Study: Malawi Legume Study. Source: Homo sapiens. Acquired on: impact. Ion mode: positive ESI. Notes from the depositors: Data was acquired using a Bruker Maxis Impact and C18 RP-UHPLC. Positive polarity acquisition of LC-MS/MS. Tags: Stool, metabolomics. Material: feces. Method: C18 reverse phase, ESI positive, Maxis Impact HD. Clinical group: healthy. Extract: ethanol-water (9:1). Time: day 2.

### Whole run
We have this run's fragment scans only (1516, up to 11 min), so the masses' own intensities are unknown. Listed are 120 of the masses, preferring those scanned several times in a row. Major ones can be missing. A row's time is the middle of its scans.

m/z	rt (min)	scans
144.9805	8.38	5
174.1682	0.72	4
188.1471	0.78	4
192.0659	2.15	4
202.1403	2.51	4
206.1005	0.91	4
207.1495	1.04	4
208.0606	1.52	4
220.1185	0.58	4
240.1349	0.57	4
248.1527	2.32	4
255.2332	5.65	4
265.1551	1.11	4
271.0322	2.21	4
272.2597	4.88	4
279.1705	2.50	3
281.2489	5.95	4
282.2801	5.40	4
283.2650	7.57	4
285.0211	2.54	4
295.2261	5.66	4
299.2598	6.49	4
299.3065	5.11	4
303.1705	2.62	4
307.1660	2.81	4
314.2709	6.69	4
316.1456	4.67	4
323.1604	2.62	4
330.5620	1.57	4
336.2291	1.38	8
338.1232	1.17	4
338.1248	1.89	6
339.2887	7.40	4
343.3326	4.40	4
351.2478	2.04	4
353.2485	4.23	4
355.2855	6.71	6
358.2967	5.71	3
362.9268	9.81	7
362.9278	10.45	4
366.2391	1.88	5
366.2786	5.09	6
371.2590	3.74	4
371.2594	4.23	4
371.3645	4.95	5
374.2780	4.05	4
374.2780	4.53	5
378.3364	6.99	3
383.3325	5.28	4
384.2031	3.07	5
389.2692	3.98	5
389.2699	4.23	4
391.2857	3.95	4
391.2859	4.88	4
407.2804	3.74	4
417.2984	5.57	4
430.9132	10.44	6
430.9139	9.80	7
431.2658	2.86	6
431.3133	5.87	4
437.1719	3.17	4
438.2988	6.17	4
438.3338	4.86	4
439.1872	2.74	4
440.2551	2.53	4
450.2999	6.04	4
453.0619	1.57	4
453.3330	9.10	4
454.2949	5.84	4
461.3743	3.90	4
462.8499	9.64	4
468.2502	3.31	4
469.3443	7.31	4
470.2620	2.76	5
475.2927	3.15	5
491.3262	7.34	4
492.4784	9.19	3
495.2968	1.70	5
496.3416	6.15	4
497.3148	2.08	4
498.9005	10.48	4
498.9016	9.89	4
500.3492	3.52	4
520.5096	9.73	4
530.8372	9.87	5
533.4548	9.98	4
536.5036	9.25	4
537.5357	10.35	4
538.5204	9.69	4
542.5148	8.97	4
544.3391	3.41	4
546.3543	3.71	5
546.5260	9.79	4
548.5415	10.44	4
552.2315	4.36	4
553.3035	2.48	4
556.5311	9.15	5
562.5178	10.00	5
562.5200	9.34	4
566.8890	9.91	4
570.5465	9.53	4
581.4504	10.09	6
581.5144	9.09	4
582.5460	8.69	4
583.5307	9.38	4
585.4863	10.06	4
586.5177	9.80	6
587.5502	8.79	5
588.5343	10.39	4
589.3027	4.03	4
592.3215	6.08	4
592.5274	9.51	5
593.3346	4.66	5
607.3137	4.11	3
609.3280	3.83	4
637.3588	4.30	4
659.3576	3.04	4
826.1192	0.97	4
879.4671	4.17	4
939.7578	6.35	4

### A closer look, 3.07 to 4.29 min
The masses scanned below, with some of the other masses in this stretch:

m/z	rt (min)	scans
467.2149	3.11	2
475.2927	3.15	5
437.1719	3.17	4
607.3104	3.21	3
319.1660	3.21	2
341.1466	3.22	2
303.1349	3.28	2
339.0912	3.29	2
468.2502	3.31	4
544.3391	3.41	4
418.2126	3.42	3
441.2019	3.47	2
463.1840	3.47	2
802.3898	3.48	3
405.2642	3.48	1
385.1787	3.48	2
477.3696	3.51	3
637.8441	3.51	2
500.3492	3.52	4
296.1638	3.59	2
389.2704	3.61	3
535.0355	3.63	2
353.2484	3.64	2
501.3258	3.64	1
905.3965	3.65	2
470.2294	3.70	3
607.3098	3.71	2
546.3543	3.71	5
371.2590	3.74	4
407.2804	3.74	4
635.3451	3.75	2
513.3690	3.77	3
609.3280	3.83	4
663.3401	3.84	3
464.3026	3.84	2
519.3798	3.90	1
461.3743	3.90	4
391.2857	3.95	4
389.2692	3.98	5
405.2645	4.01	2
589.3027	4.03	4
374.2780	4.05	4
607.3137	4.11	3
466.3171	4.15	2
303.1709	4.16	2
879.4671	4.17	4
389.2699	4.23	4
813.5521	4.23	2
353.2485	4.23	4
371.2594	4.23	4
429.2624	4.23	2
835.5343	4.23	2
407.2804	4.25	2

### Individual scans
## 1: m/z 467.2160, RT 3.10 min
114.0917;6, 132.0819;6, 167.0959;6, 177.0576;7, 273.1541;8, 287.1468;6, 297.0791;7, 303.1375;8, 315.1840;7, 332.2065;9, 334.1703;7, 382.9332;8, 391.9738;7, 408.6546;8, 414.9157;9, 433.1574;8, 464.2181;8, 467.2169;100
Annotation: Ion formula probably C24H32N2NaO6+. Another ion of the same compound would help confirm this.

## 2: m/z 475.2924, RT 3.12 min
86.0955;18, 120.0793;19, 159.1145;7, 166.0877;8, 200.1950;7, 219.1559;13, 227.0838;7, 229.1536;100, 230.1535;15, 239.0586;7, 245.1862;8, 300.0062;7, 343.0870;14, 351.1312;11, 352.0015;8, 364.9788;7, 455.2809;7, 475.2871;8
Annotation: Ion formula probably C25H39N4O5+. This scan alone may not settle the call. (p = 0.78).
Assigned peaks:
475.2871: C25H39N4O5+ (precursor)
245.1862: C12H25N2O3+
230.1535: C15H20NO+
229.1536: C11H21N2O3+
166.0877: C9H12NO2+
159.1145: C7H15N2O2+
86.0955: C5H12N+

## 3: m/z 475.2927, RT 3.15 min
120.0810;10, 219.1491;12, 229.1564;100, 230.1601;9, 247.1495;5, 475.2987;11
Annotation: Ion C25H39N4O5+, likely [M+H]+ of C25H38N4O5; structure open. (p = 0.94).
Assigned peaks:
247.1495: C19H19+
229.1564: C11H21N2O3+
219.1491: C13H19N2O+
120.0810: C8H10N+
Candidates for C25H38N4O5 [M+H]+, with the chance of each:
CCC(C)C(NC(=O)C1CCCN1C(=O)C(Cc1ccccc1)NC(=O)C(N)C(C)C)C(=O)O (in silico) (12%)
CC(C)CC(NC(=O)C1CCCN1C(=O)C(Cc1ccccc1)NC(=O)C(N)C(C)C)C(=O)O (in silico) (5%)
other (83%)

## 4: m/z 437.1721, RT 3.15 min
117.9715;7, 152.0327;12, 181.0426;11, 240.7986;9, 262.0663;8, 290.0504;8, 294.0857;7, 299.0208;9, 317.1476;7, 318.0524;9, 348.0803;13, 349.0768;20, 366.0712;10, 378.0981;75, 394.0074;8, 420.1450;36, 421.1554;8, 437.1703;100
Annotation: Ion formula probably C24H25N2O6+. This scan alone may not settle the call. (p = 0.72).
Assigned peaks:
437.1703: C24H25N2O6+ (precursor)
420.1450: C24H22NO6+ (loss of NH3)
378.0981: C21H16NO6+ (loss of C3H9N)
317.1476: C17H21N2O4+ (loss of C7H4O2)

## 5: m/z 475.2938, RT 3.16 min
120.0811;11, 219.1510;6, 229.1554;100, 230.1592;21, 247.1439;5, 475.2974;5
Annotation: Ion C25H39N4O5+, likely [M+H]+ of C25H38N4O5; structure open. (p = 0.94).
Assigned peaks:
475.2974: C25H39N4O5+ (precursor)
247.1439: C14H19N2O2+
229.1554: C11H21N2O3+
219.1510: C13H19N2O+
120.0811: C8H10N+
Candidates for C25H38N4O5 [M+H]+, with the chance of each:
CCC(C)C(NC(=O)C1CCCN1C(=O)C(Cc1ccccc1)NC(=O)C(N)C(C)C)C(=O)O (in silico) (12%)
CC(C)CC(NC(=O)C1CCCN1C(=O)C(Cc1ccccc1)NC(=O)C(N)C(C)C)C(=O)O (in silico) (5%)
other (83%)

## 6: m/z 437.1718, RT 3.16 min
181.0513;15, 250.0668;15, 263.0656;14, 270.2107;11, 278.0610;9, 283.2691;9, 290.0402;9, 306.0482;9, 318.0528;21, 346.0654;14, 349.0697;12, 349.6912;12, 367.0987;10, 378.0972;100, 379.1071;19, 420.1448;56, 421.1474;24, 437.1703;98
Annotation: Ion formula probably C24H25N2O6+. This scan alone may not settle the call. (p = 0.72).
Assigned peaks:
437.1703: C24H25N2O6+ (precursor)
420.1448: C24H22NO6+ (loss of NH3)
378.0972: C21H16NO6+ (loss of C3H9N)
349.0697: C20H13O6+ (loss of C4H12N2)
263.0656: C12H11N2O5+ (loss of C12H14O)
181.0513: C9H9O4+

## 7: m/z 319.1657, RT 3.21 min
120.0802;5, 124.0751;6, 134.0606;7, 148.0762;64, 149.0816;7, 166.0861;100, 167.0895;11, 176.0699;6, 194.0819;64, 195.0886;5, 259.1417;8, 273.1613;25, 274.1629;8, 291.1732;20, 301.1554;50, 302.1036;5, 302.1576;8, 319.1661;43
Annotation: Ion C17H23N2O4+, likely [M+H]+ of C17H22N2O4; structure open. (p = 0.95).
Assigned peaks:
319.1661: C17H23N2O4+ (precursor)
301.1554: C17H21N2O3+ (loss of H2O)
291.1732: C16H23N2O3+ (loss of CO)
273.1613: C16H21N2O2+ (loss of CH2O2)
194.0819: C10H12NO3+ (loss of C7H11NO)
176.0699: C10H10NO2+ (loss of C7H13NO2)
166.0861: C9H12NO2+ (loss of C8H11NO2)
148.0762: C9H10NO+ (loss of C8H13NO3)
134.0606: C8H8NO+ (loss of C9H15NO3)
124.0751: C7H10NO+ (loss of C10H13NO3)
120.0802: C8H10N+ (loss of C9H13NO4)

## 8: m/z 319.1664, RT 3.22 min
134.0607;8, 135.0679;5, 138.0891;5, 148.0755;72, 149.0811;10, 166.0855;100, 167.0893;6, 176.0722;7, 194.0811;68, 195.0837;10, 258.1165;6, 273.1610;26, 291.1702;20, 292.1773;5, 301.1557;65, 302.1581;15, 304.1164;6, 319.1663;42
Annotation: Ion C17H23N2O4+, likely [M+H]+ of C17H22N2O4; structure open. (p = 0.95).
Assigned peaks:
319.1663: C17H23N2O4+ (precursor)
301.1557: C17H21N2O3+ (loss of H2O)
291.1702: C16H23N2O3+ (loss of CO)
273.1610: C16H21N2O2+ (loss of CH2O2)
194.0811: C10H12NO3+ (loss of C7H11NO)
176.0722: C10H10NO2+ (loss of C7H13NO2)
166.0855: C9H12NO2+ (loss of C8H11NO2)
148.0755: C9H10NO+ (loss of C8H13NO3)
134.0607: C8H8NO+ (loss of C9H15NO3)

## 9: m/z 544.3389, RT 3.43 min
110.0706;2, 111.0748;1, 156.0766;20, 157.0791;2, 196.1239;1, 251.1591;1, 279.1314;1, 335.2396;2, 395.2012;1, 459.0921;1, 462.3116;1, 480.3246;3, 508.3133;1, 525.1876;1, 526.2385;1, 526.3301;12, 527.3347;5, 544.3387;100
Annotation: Ion C30H46N3O6+, likely [M+H]+ of C30H45N3O6; structure open. (p = 0.88). Likely class: Steroids and steroid derivatives.
Assigned peaks:
544.3387: C30H46N3O6+ (precursor)
526.3301: C30H44N3O5+ (loss of H2O)
508.3133: C30H42N3O4+ (loss of 2 H2O)
480.3246: C29H42N3O3+ (loss of CH2O2 + H2O)
462.3116: C29H40N3O2+
335.2396: C24H31O+
251.1591: C10H23N2O5+
156.0766: C6H10N3O2+
110.0706: C5H8N3+
Candidates for C30H45N3O6 [M+H]+, with the chance of each:
CC(CCC(=O)NC(Cc1cnc[nH]1)C(=O)O)C1CCC2C3C(O)C(=O)C4CC(O)CCC4(C)C3CCC12C (in silico) (11%)
CC(CCC(=O)NC(Cc1cnc[nH]1)C(=O)O)C1CCC2C3C(=O)CC4CC(O)CCC4(C)C3CC(O)C12C (in silico) (3%)
other (86%)

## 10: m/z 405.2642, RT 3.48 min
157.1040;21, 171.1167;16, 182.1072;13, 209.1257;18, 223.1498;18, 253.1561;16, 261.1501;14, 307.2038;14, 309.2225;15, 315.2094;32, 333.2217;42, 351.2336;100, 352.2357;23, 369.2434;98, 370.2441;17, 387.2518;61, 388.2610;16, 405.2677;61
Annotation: Ion formula C24H37O5+; adduct and structure open. (p = 0.99). Likely class: Steroids and steroid derivatives.
Assigned peaks:
405.2677: C24H37O5+ (precursor)
387.2518: C24H35O4+ (loss of H2O)
369.2434: C24H33O3+ (loss of 2 H2O)
351.2336: C24H31O2+ (loss of 3 H2O)
333.2217: C24H29O+
315.2094: C24H27+
309.2225: C22H29O+
307.2038: C22H27O+
261.1501: C16H21O3+ (loss of C8H16O2)
171.1167: C13H15+
Candidates for C24H36O5 [M+H]+, with the chance of each:
2beta,3beta-Dihydroxy-6-oxo-5alpha-chol-7-en-24-oic acid, CC(CCC(=O)O)C1CCC2C3=CC(=O)C4CC(O)C(O)CC4(C)C3CCC21C (5%)
6,7-diketolithocholic acid, CC(CCC(=O)O)C1CCC2C3C(=O)C(=O)C4CC(O)CCC4(C)C3CCC12C (4%)
3alpha-Hydroxy-1,7-dioxo-5beta-cholan-24-oic Acid, CC(CCC(=O)O)C1CCC2C3C(=O)CC4CC(O)CC(=O)C4(C)C3CCC12C (4%)
other (87%)

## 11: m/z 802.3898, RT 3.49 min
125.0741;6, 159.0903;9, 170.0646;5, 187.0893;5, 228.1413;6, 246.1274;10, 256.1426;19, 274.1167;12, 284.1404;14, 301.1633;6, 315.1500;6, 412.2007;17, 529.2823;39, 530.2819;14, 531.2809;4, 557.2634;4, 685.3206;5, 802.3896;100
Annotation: Ion C40H52N9O9+, likely [M+H]+ of C40H51N9O9; structure open. (p = 0.93) Likely class: Carboxylic acids and derivatives.

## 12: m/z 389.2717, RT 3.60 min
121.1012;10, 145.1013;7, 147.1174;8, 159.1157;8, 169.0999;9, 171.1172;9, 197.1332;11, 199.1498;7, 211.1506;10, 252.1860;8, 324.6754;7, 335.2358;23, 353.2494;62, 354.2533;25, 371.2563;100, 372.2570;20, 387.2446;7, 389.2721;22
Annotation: Ion formula C24H37O4+; adduct and structure open. (p = 1.00). Likely class: Steroids and steroid derivatives.
Assigned peaks:
389.2721: C24H37O4+ (precursor)
371.2563: C24H35O3+ (loss of H2O)
353.2494: C24H33O2+ (loss of 2 H2O)
335.2358: C24H31O+ (loss of 3 H2O)
211.1506: C16H19+ (loss of C8H18O4)
199.1498: C15H19+ (loss of C9H18O4)
197.1332: C15H17+ (loss of C9H20O4)
171.1172: C13H15+
169.0999: C13H13+
159.1157: C12H15+
147.1174: C11H15+
145.1013: C11H13+
121.1012: C9H13+

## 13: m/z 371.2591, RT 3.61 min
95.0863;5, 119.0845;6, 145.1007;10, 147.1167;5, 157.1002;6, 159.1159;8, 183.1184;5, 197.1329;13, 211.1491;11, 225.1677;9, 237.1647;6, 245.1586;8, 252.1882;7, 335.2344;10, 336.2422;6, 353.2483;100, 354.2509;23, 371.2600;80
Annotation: Ion formula C24H35O3+; adduct and structure open. (p = 1.00). Likely class: Steroids and steroid derivatives.
Assigned peaks:
371.2600: C24H35O3+ (precursor)
353.2483: C24H33O2+ (loss of H2O)
335.2344: C24H31O+ (loss of 2 H2O)
237.1647: C18H21+ (loss of C6H14O3)
211.1491: C16H19+ (loss of C8H16O3)
197.1329: C15H17+ (loss of C9H18O3)
183.1184: C14H15+ (loss of C10H20O3)
159.1159: C12H15+
157.1002: C12H13+
147.1167: C11H15+
145.1007: C11H13+
119.0845: C9H11+
95.0863: C7H11+

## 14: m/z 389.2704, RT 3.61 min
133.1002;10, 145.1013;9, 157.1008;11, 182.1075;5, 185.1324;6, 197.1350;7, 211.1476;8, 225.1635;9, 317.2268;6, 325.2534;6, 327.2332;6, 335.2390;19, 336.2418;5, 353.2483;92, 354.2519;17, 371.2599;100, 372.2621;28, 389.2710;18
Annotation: Ion formula C24H37O4+; adduct and structure open. (p = 1.00). Likely class: Steroids and steroid derivatives.
Assigned peaks:
389.2710: C24H37O4+ (precursor)
371.2599: C24H35O3+ (loss of H2O)
353.2483: C24H33O2+ (loss of 2 H2O)
335.2390: C24H31O+ (loss of 3 H2O)
327.2332: C22H31O2+ (loss of C2H6O2)
325.2534: C23H33O+ (loss of CH2O2 + H2O)
317.2268: C24H29+
225.1635: C17H21+ (loss of C7H16O4)
211.1476: C16H19+ (loss of C8H18O4)
197.1350: C15H17+ (loss of C9H20O4)
185.1324: C14H17+
157.1008: C12H13+
145.1013: C11H13+
133.1002: C10H13+

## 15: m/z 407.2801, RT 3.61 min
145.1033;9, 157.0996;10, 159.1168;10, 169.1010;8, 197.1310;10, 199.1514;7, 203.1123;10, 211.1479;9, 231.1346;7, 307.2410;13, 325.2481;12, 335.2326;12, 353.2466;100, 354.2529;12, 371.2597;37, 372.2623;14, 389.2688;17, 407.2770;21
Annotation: Ion formula C24H39O5+; adduct and structure open. (p = 1.00). Likely class: Steroids and steroid derivatives.
Assigned peaks:
407.2770: C24H39O5+ (precursor)
389.2688: C24H37O4+ (loss of H2O)
371.2597: C24H35O3+ (loss of 2 H2O)
353.2466: C24H33O2+ (loss of 3 H2O)
307.2410: C23H31+
211.1479: C16H19+
197.1310: C15H17+
169.1010: C13H13+
159.1168: C12H15+

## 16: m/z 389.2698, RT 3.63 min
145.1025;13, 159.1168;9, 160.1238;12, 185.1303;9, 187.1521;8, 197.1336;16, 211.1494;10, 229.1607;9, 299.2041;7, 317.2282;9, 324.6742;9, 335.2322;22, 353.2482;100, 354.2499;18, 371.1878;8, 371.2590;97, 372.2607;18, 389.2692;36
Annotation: Ion formula C24H37O4+; adduct and structure open. (p = 1.00). Likely class: Steroids and steroid derivatives.
Assigned peaks:
389.2692: C24H37O4+ (precursor)
371.2590: C24H35O3+ (loss of H2O)
353.2482: C24H33O2+ (loss of 2 H2O)
317.2282: C24H29+
299.2041: C20H27O2+ (loss of C4H10O2)
229.1607: C16H21O+ (loss of C8H16O3)
211.1494: C16H19+ (loss of C8H18O4)
197.1336: C15H17+ (loss of C9H20O4)
159.1168: C12H15+
145.1025: C11H13+

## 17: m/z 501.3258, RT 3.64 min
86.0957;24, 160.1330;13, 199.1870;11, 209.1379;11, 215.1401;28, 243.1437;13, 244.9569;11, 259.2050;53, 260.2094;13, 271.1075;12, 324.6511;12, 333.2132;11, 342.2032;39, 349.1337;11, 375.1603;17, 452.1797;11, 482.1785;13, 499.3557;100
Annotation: Small ions: 86.0957 C5H12N+.

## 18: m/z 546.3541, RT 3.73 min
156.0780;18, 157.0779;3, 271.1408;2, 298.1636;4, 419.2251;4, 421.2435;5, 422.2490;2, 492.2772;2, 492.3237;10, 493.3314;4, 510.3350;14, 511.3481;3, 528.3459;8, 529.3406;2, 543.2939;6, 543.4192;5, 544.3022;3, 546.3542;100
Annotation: Ion formula C30H48N3O6+; adduct and structure open. (p = 0.90). Likely class: Steroids and steroid derivatives.
Assigned peaks:
546.3542: C30H48N3O6+ (precursor)
528.3459: C30H46N3O5+ (loss of H2O)
510.3350: C30H44N3O4+ (loss of 2 H2O)
492.3237: C30H42N3O3+ (loss of 3 H2O)
298.1636: C15H24NO5+
157.0779: C10H9N2+
156.0780: C6H10N3O2+

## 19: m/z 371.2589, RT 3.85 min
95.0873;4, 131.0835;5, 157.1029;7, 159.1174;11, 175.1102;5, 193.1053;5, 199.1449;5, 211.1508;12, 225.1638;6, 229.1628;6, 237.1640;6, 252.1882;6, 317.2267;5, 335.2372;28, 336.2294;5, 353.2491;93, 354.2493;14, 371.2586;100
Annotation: Ion formula C24H35O3+; adduct and structure open. (p = 1.00). Likely class: Steroids and steroid derivatives.
Assigned peaks:
371.2586: C24H35O3+ (precursor)
353.2491: C24H33O2+ (loss of H2O)
335.2372: C24H31O+ (loss of 2 H2O)
317.2267: C24H29+ (loss of 3 H2O)
237.1640: C18H21+ (loss of C6H14O3)
225.1638: C17H21+ (loss of C7H14O3)
211.1508: C16H19+ (loss of C8H16O3)
159.1174: C12H15+
157.1029: C12H13+
95.0873: C7H11+

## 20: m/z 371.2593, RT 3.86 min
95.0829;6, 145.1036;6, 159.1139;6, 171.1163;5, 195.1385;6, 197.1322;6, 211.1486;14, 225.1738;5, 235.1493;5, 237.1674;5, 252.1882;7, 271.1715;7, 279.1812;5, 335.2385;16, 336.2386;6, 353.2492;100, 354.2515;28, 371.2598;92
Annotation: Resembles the [M+H-2H2O]+ spectrum of cholic acid (CC(CCC(=O)O)C1CCC2C3C(O)CC4CC(O)CCC4(C)C3CC(O)C12C, m/z 373.2737); the precursor differs by -H2. That gives C24H35O3+. The scaffold is a hypothesis.
Assigned peaks:
371.2598: C24H35O3+ (precursor)
353.2492: C24H33O2+ (loss of H2O)
335.2385: C24H31O+ (loss of 2 H2O)
271.1715: C18H23O2+ (loss of C6H12O)
211.1486: C16H19+ (loss of C8H16O3)
197.1322: C15H17+ (loss of C9H18O3)
171.1163: C13H15+

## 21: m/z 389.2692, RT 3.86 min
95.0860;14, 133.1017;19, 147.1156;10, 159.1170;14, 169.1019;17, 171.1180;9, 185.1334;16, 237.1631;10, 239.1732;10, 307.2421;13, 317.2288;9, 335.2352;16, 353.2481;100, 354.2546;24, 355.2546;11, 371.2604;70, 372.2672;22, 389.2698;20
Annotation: Ion formula C24H37O4+; adduct and structure open. (p = 0.97). Likely class: Steroids and steroid derivatives.
Assigned peaks:
389.2698: C24H37O4+ (precursor)
371.2604: C24H35O3+ (loss of H2O)
353.2481: C24H33O2+ (loss of 2 H2O)
335.2352: C24H31O+ (loss of 3 H2O)
317.2288: C24H29+
307.2421: C23H31+
185.1334: C14H17+
171.1180: C13H15+
169.1019: C13H13+
159.1170: C12H15+
147.1156: C11H15+
133.1017: C10H13+
95.0860: C7H11+

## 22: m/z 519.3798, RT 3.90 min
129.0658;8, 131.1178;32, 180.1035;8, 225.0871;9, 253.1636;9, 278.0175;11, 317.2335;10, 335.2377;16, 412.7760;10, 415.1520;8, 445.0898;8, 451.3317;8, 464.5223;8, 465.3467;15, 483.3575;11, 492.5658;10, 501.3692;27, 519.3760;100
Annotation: Ion formula probably C30H51N2O5+.

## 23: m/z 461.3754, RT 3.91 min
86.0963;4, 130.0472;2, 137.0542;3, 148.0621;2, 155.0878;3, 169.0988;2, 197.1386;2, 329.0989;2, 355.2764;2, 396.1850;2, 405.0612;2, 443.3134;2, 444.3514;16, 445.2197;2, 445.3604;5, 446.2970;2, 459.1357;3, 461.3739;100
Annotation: Ion formula probably C28H49N2O3+. (p = 0.56).
Assigned peaks:
461.3739: C28H49N2O3+ (precursor)
444.3514: C28H46NO3+ (loss of NH3)
169.0988: C8H13N2O2+
86.0963: C5H12N+

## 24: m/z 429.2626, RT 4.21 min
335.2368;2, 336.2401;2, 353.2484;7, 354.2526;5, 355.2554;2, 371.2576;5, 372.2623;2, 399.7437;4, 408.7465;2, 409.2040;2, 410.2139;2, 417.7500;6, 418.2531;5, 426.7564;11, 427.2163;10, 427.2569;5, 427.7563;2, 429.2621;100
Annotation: Ion formula C24H38NaO5+; adduct and structure open.

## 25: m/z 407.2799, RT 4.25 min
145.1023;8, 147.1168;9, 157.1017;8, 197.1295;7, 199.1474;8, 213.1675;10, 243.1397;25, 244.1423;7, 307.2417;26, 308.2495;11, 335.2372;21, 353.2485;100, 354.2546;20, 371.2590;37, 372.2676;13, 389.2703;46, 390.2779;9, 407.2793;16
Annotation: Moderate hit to 3-alpha-7-beta-12-keto, CC(CCC(=O)O)C1CCC2C3C(O)CC4CC(O)CCC4(C)C3CC(=O)C12C; C24H38O5 as [M+H]+. The formula is firmer than the structure. (Lipids and lipid-like molecules > Steroids and steroid derivatives).
Assigned peaks:
407.2793: C24H39O5+ (precursor)
389.2703: C24H37O4+ (loss of H2O)
371.2590: C24H35O3+ (loss of 2 H2O)
353.2485: C24H33O2+ (loss of 3 H2O)
335.2372: C24H31O+
307.2417: C23H31+
199.1474: C15H19+
157.1017: C12H13+
147.1168: C11H15+
145.1023: C11H13+

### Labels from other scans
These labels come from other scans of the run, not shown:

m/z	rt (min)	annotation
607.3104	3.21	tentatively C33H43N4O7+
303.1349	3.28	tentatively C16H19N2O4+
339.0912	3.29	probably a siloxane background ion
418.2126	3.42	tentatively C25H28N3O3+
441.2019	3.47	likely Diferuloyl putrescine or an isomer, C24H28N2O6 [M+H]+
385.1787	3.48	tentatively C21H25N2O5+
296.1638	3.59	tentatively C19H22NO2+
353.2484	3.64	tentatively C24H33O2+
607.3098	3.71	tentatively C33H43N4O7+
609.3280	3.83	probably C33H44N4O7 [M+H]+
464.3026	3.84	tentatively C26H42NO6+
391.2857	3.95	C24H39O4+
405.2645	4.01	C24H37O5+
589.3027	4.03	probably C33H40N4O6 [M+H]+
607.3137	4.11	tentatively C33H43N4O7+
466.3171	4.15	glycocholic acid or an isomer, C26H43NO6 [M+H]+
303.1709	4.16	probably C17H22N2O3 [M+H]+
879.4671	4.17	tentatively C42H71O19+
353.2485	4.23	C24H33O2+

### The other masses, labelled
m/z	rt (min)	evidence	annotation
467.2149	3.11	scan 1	tentatively C24H32N2NaO6+
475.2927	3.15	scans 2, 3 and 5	probably C25H38N4O5 [M+H]+
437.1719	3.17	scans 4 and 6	tentatively C24H25N2O6+
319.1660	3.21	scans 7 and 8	probably C17H22N2O4 [M+H]+
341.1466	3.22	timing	probably [M+Na]+ of the molecule that gives 319.1660 (C17H22N2O4)
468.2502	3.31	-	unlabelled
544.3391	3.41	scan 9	probably C30H45N3O6 [M+H]+
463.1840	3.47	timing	probably [M+Na]+ of the molecule that gives 441.2019 (likely Diferuloyl putrescine or an isomer)
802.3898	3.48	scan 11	probably C40H51N9O9 [M+H]+
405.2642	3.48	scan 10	C24H37O5+
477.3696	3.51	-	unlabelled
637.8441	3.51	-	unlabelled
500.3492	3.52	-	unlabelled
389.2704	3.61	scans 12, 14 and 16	C24H37O4+
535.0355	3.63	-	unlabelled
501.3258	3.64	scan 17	unlabelled
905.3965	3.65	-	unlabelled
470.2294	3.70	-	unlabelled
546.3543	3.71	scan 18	C30H48N3O6+
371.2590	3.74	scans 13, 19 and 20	C24H35O3+
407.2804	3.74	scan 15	C24H39O5+
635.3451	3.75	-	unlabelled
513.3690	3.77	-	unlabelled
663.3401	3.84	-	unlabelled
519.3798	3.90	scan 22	tentatively C30H51N2O5+
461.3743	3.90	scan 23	tentatively C28H49N2O3+
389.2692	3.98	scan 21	C24H37O4+
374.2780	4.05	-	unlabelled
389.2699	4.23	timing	probably [M+H-H2O]+ of the molecule that gives 407.2804 (tentatively 3-alpha-7-beta-12-keto or an isomer)
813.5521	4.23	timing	probably [2M+H]+ of the molecule that gives 407.2804 (tentatively 3-alpha-7-beta-12-keto or an isomer)
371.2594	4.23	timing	probably [M+H-2H2O]+ of the molecule that gives 407.2804 (tentatively 3-alpha-7-beta-12-keto or an isomer)
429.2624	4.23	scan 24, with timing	probably [M+Na]+ of the molecule that gives 407.2804 (tentatively 3-alpha-7-beta-12-keto or an isomer)
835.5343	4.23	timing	probably [2M+Na]+ of the molecule that gives 407.2804 (tentatively 3-alpha-7-beta-12-keto or an isomer)
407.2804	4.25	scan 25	tentatively 3-alpha-7-beta-12-keto or an isomer, C24H38O5 [M+H]+

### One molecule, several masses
- At 3.21 min, 2 masses probably come from one molecule, C17H22N2O4: 319.1660 [M+H]+ and 341.1466 [M+Na]+.
- At 3.47 min, 2 masses probably come from one molecule, likely Diferuloyl putrescine or an isomer (C24H28N2O6): 441.2019 [M+H]+ and 463.1840 [M+Na]+.
- At 4.25 min, 6 masses probably come from one molecule, tentatively 3-alpha-7-beta-12-keto or an isomer (C24H38O5): 407.2804 [M+H]+, 429.2624 [M+Na]+, 389.2699 [M+H-H2O]+, 371.2594 [M+H-2H2O]+, 813.5521 [2M+H]+ and 835.5343 [2M+Na]+.